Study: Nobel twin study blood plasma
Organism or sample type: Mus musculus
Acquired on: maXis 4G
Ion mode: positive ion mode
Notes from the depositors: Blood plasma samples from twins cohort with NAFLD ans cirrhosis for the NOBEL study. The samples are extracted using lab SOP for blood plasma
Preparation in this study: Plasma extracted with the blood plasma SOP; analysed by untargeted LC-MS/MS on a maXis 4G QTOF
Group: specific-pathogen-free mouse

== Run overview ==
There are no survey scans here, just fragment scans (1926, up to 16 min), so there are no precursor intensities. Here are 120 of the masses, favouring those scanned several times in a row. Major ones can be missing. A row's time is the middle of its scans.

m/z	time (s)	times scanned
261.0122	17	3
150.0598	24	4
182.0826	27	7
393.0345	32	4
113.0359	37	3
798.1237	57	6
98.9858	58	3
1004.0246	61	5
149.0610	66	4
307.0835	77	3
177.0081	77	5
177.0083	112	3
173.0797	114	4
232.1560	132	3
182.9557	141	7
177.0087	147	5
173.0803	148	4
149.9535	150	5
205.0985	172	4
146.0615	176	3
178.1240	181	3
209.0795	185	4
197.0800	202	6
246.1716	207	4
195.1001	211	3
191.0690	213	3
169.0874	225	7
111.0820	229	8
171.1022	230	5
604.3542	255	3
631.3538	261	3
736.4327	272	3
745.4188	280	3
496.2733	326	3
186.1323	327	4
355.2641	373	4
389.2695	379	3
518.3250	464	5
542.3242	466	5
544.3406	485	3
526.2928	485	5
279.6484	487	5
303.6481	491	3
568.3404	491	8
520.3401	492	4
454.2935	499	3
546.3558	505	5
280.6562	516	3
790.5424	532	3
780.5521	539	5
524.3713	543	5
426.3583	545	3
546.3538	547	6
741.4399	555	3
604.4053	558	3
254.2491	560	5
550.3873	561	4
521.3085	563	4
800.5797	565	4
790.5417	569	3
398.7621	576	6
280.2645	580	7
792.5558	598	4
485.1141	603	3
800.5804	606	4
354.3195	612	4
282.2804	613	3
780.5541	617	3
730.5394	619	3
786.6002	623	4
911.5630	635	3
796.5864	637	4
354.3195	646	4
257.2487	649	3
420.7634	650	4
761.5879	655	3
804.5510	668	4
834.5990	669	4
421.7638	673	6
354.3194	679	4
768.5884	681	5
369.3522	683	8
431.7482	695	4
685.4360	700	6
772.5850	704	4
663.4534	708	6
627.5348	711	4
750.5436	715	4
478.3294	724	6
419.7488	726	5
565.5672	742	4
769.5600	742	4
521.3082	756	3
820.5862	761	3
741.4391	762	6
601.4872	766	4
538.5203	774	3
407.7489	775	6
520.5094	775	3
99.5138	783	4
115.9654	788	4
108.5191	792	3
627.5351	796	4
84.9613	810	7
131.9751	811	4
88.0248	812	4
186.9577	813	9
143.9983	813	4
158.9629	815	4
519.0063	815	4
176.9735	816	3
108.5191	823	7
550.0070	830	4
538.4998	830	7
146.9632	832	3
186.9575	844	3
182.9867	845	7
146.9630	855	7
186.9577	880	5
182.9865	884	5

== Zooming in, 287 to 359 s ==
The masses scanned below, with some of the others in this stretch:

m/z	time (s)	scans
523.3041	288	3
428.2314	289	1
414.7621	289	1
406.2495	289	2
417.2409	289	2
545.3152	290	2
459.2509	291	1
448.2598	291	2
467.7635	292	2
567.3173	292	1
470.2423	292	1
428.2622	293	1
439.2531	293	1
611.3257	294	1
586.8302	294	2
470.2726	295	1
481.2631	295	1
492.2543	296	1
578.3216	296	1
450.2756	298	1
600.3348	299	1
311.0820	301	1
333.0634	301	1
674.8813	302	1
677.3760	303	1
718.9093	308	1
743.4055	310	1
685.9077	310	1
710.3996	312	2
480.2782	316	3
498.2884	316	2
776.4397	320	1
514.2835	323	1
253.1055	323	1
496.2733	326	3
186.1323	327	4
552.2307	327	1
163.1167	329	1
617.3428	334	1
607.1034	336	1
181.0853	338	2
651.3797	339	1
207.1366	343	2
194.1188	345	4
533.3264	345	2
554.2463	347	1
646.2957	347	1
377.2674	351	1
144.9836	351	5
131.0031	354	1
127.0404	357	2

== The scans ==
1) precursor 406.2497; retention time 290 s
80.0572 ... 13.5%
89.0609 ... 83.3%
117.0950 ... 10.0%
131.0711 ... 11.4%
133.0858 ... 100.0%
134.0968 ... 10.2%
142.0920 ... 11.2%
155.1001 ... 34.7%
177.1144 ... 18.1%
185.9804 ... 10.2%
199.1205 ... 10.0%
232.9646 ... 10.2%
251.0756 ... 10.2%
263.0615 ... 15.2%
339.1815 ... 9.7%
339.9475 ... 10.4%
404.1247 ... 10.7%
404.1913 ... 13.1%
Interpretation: No confident match or formula.

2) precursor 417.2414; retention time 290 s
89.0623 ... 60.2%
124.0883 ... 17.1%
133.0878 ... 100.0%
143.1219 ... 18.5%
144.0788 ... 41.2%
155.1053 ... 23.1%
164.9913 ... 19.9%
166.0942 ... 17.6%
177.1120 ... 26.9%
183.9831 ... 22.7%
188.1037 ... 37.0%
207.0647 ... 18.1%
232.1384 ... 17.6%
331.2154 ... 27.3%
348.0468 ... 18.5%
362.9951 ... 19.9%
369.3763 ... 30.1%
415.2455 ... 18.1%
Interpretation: Tentative composition C26H34NaO3+. This ion alone may not settle the call. Some main peaks are unassigned, so the spectrum may be mixed.

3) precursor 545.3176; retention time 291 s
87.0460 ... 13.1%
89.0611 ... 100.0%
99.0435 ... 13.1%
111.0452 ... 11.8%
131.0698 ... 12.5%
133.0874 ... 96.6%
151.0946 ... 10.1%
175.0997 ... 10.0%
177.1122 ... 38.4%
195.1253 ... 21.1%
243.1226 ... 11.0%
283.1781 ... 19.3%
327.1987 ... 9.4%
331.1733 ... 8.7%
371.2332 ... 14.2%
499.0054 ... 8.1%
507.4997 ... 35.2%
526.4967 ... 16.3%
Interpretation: Unassigned.

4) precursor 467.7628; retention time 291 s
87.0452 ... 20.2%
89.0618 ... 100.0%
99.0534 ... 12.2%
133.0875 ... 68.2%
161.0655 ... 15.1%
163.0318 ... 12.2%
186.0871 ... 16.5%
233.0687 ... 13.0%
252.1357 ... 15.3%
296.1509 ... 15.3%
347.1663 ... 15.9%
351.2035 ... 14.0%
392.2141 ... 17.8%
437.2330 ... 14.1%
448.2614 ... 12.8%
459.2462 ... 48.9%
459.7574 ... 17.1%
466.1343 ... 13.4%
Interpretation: Not annotated.

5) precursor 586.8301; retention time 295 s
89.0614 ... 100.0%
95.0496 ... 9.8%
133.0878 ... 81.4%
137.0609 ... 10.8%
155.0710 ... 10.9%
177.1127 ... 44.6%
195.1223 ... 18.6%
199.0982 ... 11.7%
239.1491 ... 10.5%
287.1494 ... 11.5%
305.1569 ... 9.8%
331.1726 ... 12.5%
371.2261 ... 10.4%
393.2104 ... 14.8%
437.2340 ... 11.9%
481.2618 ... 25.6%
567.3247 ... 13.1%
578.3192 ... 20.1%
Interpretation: Not annotated.

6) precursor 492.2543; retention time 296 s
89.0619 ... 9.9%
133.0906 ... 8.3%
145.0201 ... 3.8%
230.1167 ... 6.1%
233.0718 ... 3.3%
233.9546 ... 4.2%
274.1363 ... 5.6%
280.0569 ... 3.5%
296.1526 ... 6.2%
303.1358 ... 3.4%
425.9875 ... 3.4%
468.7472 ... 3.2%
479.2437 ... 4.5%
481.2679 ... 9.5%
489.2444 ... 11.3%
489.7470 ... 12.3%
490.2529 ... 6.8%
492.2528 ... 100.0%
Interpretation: No annotation.

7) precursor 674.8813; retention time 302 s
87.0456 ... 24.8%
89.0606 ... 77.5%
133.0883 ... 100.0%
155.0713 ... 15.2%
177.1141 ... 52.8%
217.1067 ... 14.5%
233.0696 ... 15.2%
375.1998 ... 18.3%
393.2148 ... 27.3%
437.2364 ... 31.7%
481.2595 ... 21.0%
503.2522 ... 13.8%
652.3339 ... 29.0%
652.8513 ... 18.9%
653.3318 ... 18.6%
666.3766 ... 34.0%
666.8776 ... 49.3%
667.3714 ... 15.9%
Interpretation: Not annotated.

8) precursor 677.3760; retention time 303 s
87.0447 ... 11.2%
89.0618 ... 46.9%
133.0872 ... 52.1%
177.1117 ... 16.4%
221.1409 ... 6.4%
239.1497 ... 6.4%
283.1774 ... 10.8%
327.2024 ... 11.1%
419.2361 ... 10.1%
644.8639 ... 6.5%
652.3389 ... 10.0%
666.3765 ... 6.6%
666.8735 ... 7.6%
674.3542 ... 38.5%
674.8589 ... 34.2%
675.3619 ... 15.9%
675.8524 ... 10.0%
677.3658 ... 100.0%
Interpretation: No annotation.

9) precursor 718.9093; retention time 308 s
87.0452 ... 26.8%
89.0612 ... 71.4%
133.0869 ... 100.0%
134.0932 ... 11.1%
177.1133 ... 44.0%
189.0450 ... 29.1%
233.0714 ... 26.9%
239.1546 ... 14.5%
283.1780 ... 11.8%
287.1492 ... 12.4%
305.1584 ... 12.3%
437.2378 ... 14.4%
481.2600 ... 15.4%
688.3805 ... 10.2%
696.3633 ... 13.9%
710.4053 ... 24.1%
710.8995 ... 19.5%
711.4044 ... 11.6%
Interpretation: Unassigned.

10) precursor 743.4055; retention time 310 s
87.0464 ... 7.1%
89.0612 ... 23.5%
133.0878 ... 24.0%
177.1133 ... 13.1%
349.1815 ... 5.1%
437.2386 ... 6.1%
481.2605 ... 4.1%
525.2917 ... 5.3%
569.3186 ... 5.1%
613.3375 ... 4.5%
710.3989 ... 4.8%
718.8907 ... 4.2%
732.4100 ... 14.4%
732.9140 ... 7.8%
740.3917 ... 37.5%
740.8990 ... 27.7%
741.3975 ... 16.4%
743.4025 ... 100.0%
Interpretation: No confident match or formula.

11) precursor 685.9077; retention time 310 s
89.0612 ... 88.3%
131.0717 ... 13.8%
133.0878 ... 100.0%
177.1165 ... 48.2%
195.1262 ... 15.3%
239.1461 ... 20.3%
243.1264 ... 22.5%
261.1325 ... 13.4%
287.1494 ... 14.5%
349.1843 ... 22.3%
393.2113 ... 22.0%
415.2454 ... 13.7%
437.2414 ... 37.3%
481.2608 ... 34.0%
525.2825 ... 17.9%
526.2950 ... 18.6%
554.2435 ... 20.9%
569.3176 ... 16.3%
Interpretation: No annotation.

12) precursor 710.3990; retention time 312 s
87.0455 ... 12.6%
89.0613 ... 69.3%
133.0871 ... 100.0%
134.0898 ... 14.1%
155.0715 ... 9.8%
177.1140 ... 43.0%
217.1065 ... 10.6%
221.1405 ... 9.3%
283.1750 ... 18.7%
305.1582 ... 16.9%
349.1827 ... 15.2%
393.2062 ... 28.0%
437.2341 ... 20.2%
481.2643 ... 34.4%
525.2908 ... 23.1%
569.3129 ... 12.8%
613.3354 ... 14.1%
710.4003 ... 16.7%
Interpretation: No annotation.

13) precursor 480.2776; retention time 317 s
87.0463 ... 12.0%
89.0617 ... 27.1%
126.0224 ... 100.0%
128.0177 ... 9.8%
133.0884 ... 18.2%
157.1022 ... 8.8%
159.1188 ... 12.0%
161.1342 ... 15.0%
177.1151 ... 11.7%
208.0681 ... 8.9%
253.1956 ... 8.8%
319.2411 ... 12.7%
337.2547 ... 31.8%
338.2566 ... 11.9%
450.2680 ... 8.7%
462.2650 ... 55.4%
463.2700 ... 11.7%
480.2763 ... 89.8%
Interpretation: No annotation.

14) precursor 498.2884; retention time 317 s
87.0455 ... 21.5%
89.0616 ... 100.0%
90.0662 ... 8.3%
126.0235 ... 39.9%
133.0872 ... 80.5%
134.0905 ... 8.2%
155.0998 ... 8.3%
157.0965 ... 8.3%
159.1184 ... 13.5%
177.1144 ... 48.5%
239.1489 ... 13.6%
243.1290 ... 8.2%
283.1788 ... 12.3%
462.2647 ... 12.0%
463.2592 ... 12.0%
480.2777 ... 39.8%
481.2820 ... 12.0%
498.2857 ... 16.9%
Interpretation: The ion is C26H44NO6S+. Likely class: Steroids and steroid derivatives. A better scan would help confirm this.
Peak formulas, by exact mass:
- 87.0455 = C4H7O2+
- 126.0235 = C2H8NO3S+
- 159.1184 = C12H15+
- 239.1489 = C14H23OS+
- 283.1788 = C15H25NO4+•

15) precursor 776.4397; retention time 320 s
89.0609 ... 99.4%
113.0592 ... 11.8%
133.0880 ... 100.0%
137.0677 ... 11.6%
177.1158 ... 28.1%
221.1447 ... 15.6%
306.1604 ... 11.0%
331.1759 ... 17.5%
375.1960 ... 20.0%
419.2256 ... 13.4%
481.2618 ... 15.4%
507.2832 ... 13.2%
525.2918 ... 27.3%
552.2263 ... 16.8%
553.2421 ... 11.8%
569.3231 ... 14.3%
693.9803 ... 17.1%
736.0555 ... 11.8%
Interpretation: No annotation.

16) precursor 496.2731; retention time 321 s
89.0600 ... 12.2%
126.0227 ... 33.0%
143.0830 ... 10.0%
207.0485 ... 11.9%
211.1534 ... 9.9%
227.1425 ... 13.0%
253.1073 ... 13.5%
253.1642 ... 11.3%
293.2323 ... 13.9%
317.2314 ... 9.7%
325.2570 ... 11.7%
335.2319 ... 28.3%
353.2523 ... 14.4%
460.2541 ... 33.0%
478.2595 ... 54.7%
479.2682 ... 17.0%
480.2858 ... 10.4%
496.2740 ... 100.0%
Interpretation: The ion is C26H42NO6S+. Likely class: Steroids and steroid derivatives.
Peak formulas, by exact mass:
- 126.0227 = C2H8NO3S+
- 207.0485 = C11H11O2S+
- 211.1534 = C13H23S+
- 253.1073 = C17H17S+
- 253.1642 = C15H25OS+
- 293.2323 = C19H33S+
- 317.2314 = C21H33S+
- 460.2541 = C26H38NO4S+
- 496.2740 = C26H42NO6S+ precursor

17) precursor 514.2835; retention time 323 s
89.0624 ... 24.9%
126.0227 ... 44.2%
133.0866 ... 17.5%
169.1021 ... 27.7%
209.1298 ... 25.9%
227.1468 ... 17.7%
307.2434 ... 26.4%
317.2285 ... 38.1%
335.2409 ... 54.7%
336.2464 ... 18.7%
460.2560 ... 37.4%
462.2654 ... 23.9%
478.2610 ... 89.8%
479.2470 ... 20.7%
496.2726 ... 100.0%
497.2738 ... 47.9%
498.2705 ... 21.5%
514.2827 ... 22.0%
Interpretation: Likely formula C26H43NO7S ([M+H]+, ion C26H44NO7S+).

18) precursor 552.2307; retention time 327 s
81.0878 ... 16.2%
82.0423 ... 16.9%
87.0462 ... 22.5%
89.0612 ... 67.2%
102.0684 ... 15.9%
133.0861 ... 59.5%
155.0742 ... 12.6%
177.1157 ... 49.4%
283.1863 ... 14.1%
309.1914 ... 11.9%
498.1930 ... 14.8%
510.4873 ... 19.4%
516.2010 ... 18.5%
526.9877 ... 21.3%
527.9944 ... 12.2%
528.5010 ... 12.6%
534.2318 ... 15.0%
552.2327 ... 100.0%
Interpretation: Unassigned.

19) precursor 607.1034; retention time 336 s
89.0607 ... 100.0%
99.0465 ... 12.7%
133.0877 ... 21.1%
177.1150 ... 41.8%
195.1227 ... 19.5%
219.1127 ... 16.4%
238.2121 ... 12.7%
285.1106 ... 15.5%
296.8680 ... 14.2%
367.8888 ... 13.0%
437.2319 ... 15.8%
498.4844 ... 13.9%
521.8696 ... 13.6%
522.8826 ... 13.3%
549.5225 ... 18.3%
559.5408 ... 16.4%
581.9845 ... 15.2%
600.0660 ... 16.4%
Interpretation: No confident match or formula.

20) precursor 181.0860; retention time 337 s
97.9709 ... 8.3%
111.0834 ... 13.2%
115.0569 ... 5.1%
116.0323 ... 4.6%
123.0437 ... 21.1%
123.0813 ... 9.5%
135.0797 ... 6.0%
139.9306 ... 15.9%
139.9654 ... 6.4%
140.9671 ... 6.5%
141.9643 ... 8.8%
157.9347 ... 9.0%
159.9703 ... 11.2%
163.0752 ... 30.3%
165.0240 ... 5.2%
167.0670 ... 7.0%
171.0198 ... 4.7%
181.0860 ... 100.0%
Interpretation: Tentative composition C10H13O3+.

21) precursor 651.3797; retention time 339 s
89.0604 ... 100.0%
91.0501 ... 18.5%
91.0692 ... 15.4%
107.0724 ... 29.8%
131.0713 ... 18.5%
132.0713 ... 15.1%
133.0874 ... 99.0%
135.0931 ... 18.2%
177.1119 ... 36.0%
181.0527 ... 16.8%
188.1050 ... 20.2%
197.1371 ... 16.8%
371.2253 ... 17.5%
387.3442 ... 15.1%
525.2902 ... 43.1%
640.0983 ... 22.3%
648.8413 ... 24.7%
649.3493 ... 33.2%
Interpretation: Unassigned.

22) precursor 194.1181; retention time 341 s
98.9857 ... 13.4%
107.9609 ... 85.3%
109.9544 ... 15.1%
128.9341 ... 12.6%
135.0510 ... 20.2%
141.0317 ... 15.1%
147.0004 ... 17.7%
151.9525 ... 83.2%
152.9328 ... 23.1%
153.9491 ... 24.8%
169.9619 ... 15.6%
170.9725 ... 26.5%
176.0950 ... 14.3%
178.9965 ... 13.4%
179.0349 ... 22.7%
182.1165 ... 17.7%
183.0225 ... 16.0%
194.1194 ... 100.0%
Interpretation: Tentative composition C11H16NO2+. A better scan would help confirm this. Some main peaks are unassigned, so the spectrum may be mixed.

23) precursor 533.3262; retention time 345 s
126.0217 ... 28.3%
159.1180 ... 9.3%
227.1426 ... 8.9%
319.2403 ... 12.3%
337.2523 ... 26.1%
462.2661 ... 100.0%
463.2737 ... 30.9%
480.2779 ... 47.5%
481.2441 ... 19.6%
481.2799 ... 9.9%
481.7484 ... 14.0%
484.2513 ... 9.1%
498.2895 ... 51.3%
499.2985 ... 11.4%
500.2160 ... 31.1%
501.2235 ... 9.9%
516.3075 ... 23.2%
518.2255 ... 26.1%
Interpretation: [M+NH4]+ of C26H45NO7S; probably Taurocholic acid, CC(CCC(=O)NCCS(=O)(=O)O)C1CCC2C3C(O)CC4CC(O)CCC4(C)C3CC(O)C12C or a near isomer. Likely class: Steroids and steroid derivatives.
Peak formulas, by exact mass:
- 159.1180 = C12H15+
- 319.2403 = C19H31N2O2+
- 337.2523 = C19H33N2O3+
- 463.2737 = C23H43O7S+
- 498.2895 = C26H44NO6S+
- 499.2985 = C26H45NO6S+•
Candidates for C26H45NO7S [M+NH4]+, with the chance of each:
- Taurocholic acid, CC(CCC(=O)NCCS(=O)(=O)O)C1CCC2C3C(O)CC4CC(O)CCC4(C)C3CC(O)C12C, p=0.42
- CC(CCC(=O)NCCS(=O)(=O)O)C1CCC2C3(O)CCC4CC(O)CCC4(C)C3CC(O)C12C, p=0.09
- CC(CCC(=O)NCCS(=O)(=O)O)C1CCC2C3C(O)CC4CC(O)CCC4(C)C3(O)CCC12C, p=0.05
- CC1CC(O)CC2CC(O)C3C(CC(O)C4(C)C(C(C)CCC(=O)NCCS(=O)(=O)O)CCC34)C12, p=0.05
- CC(CCC(=O)NCCS(=O)(=O)O)C1C(O)CC2C3C(O)CC4CC(O)CCC4(C)C3CCC21C, p=0.04
- not listed, p=0.35

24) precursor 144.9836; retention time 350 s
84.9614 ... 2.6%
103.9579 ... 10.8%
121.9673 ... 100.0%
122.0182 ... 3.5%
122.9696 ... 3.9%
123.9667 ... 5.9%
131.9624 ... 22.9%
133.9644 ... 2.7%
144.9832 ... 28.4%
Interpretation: Reads as chromium adduct ion (CrC2H7NO3+). A better scan would help confirm this.

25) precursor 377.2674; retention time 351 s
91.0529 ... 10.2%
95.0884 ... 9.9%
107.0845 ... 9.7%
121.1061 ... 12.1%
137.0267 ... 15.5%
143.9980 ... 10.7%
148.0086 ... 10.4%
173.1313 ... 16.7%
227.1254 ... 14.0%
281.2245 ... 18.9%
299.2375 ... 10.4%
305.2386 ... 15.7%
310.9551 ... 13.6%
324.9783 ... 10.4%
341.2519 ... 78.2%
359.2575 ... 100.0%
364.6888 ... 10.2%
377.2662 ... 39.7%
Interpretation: The ion is C23H37O4+. A better scan would help confirm this.

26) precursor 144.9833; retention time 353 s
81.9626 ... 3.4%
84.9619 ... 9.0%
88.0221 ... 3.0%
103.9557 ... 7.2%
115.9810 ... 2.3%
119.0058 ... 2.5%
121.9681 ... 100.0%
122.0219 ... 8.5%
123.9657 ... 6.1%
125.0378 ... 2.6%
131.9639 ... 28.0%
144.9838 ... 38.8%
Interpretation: Reads as chromium adduct ion (CrC2H7NO3+). A better scan would help confirm this.

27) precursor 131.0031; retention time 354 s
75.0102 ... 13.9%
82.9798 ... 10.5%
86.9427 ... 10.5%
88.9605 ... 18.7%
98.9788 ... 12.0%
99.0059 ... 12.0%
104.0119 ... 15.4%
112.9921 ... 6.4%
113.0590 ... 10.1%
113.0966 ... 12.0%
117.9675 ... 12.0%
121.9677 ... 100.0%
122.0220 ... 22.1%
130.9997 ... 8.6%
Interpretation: Reads as inorganic or metal-containing ion. A better scan would help confirm this.

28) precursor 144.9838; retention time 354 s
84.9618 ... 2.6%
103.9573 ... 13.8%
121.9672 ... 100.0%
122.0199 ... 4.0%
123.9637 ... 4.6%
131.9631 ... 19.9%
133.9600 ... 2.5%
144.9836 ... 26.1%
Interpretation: Reads as chromium adduct ion (CrC2H7NO3+). A better scan would help confirm this.

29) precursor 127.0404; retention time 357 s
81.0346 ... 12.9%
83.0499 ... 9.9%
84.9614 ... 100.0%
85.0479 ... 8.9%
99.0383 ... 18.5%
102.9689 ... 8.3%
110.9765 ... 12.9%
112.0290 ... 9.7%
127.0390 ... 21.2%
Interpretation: Losses from the precursor: CH2O2 to 81.0346.

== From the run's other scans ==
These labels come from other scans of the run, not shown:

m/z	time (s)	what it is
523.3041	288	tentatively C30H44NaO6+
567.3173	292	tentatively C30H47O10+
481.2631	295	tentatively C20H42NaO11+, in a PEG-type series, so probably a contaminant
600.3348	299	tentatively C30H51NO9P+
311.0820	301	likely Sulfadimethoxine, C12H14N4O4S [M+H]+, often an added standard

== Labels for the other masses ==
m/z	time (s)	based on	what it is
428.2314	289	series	probably an ethoxylated polymer, in a series with steps of C2H4O
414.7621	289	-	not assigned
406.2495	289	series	probably an ethoxylated polymer, in a series with steps of C2H4O
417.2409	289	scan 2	tentatively C26H34NaO3+ (the spectrum may be mixed), in a PEG-type series, so probably a contaminant
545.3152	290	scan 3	not assigned
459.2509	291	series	probably an ethoxylated polymer, in a series with steps of C2H4O
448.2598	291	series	probably an ethoxylated polymer, in a series with steps of C2H4O
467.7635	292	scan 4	not assigned
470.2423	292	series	probably an ethoxylated polymer, in a series with steps of C2H4O
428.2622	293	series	probably an ethoxylated polymer, in a series with steps of C2H4O
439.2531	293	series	probably an ethoxylated polymer, in a series with steps of C2H4O
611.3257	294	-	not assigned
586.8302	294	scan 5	not assigned
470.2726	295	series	probably an ethoxylated polymer, in a series with steps of C2H4O
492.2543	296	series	probably an ethoxylated polymer, in a series with steps of C2H4O
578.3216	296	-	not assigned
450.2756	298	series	probably an ethoxylated polymer, in a series with steps of C2H4O
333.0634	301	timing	probably [M+Na]+ of the molecule that gives 311.0820 (likely Sulfadimethoxine), often an added standard
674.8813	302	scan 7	not assigned
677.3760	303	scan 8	not assigned
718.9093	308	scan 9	not assigned
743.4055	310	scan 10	not assigned
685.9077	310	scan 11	not assigned
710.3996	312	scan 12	not assigned
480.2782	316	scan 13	not assigned
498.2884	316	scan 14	probably C26H44NO6S+
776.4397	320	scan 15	not assigned
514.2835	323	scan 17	probably C26H43NO7S [M+H]+
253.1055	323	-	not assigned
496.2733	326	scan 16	C26H42NO6S+
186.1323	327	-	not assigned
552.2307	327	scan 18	not assigned
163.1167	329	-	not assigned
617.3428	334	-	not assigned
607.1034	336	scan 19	not assigned
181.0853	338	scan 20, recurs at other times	tentatively C10H13O3+ (perhaps background, or a peak's tail)
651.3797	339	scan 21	not assigned
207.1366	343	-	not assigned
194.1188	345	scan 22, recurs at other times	tentatively C11H16NO2+ (the spectrum may be mixed) (perhaps background, or a peak's tail)
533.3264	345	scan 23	likely Taurocholic acid or an isomer, C26H45NO7S [M+NH4]+
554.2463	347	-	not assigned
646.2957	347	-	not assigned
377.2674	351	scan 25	probably C23H37O4+
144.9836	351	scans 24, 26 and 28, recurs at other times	probably a chromium adduct ion (perhaps background, or a peak's tail)
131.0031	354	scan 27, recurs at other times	probably an inorganic or metal-containing ion (perhaps background, or a peak's tail)
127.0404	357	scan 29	not assigned

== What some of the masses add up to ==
- At 301 s, 2 masses probably come from one molecule, likely Sulfadimethoxine (C12H14N4O4S), often an added standard: 311.0820 [M+H]+ and 333.0634 [M+Na]+.